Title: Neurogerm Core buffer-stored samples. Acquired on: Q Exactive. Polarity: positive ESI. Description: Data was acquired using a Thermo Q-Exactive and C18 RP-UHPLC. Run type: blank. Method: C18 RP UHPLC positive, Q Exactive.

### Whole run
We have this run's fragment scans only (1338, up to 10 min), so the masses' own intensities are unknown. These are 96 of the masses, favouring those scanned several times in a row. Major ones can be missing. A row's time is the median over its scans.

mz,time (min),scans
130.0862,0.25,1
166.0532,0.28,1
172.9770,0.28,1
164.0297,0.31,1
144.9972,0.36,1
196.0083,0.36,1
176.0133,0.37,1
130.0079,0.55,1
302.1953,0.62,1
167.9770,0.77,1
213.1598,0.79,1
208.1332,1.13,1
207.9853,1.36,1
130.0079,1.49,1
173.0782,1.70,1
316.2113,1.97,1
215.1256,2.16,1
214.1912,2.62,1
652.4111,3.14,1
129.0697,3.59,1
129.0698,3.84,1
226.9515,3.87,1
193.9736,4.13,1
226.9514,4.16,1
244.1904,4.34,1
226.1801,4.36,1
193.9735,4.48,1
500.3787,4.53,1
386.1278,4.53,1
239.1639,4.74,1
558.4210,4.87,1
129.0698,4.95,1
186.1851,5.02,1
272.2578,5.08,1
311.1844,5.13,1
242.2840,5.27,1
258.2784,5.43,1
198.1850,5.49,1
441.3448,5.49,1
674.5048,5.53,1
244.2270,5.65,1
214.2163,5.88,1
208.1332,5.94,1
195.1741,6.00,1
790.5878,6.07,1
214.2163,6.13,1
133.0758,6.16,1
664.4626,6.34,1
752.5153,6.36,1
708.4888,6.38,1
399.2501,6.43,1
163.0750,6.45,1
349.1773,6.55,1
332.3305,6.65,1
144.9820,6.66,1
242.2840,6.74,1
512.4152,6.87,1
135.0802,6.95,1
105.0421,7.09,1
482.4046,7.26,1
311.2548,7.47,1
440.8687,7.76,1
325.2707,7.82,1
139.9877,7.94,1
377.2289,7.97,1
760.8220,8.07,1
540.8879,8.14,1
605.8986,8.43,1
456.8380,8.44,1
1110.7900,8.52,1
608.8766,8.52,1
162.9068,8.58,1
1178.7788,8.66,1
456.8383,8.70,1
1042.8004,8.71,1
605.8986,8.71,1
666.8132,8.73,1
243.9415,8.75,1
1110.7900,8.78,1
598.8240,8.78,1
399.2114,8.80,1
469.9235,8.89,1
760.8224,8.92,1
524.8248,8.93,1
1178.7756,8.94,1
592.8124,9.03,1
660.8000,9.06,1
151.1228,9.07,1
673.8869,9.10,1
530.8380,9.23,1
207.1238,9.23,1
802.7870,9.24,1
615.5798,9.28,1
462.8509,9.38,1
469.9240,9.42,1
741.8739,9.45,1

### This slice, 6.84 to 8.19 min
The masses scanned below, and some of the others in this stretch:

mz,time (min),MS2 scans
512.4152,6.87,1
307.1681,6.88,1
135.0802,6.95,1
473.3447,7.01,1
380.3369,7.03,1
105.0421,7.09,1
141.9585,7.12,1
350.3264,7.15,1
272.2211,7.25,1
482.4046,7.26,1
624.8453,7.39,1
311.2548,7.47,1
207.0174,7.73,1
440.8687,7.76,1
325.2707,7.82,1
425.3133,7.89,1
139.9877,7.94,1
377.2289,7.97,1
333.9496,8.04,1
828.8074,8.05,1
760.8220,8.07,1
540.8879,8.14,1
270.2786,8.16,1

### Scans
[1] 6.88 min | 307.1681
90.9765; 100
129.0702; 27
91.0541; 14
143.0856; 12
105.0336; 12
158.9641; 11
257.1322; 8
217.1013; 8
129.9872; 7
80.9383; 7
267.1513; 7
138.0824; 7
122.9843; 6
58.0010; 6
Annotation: No confident formula. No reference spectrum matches.

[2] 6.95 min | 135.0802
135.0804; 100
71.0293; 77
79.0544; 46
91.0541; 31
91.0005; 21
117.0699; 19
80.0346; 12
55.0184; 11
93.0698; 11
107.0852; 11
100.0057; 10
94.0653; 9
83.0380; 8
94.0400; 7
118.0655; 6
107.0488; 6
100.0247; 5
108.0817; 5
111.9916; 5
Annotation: Mass differences fit H2O to 117.0699, CO to 107.0852, C2H2O to 93.0698. Assigned product ions: 117.0699 C9H9+, 91.0541 C7H7+, 79.0544 C6H7+. Composition C9H11O+; not identified further. Confidence 0.94.

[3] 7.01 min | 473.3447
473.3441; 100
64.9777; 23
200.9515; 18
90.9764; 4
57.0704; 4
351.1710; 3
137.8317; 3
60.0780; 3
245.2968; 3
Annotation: Composition C24H50NaO7+; not identified further. This ion alone may not settle the call.

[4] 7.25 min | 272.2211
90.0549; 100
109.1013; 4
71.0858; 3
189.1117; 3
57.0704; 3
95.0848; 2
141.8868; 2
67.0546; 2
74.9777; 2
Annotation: Likely 2-(dodecanoylamino)propanoic acid, CCCCCCCCCCCC(=O)NC(C)C(=O)O or a close isomer (C15H29NO3, [M+H]+). Confidence 0.80.
Structure candidates for C15H29NO3 [M+H]+, most likely first: 2-(dodecanoylamino)propanoic acid, CCCCCCCCCCCC(=O)NC(C)C(=O)O (0.20); N-Dodecanoyl-N-methylglycine, CCCCCCCCCCCC(=O)N(C)CC(=O)O (0.17); none of these (0.63)

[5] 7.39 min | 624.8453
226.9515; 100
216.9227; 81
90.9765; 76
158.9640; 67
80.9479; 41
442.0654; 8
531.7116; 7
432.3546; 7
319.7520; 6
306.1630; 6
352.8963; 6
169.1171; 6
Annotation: Reads as inorganic or metal-containing ion. Confidence 0.80.

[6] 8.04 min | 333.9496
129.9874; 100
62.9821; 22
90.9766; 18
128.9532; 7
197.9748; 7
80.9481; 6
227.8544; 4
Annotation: Reads as inorganic or metal-containing ion. Confidence 0.80.

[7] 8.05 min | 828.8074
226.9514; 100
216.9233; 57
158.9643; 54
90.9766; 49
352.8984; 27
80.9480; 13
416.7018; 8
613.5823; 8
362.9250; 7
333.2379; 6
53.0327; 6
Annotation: Reads as salt cluster ion (C11H11O22ClNa13+). Confidence 0.81.

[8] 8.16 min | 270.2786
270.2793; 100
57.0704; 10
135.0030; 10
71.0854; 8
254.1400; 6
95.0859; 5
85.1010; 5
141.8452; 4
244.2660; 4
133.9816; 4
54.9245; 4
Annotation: Composition C17H36NO+; not identified further.

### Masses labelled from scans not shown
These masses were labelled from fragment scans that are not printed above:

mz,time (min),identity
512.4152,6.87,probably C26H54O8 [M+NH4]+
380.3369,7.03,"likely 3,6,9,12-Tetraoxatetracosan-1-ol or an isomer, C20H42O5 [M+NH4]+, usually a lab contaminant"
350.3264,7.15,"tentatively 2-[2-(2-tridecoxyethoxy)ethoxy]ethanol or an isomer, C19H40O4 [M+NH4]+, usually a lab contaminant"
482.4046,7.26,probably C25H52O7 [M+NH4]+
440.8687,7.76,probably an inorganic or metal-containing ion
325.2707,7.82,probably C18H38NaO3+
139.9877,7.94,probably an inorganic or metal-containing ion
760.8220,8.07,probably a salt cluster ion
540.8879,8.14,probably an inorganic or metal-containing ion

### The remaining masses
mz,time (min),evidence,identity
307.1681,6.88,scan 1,unknown
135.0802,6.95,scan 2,C9H11O+
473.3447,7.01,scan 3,probably C24H50NaO7+
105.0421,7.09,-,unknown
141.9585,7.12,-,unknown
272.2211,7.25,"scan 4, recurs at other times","likely 2-(dodecanoylamino)propanoic acid or an isomer, C15H29NO3 [M+H]+ (perhaps background, or a peak's tail)"
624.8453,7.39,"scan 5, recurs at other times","probably an inorganic or metal-containing ion (perhaps background, or a peak's tail)"
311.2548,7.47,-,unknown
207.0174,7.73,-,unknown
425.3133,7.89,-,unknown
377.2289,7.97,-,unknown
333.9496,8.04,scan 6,probably an inorganic or metal-containing ion
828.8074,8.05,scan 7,probably a salt cluster ion
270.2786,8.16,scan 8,probably C17H36NO+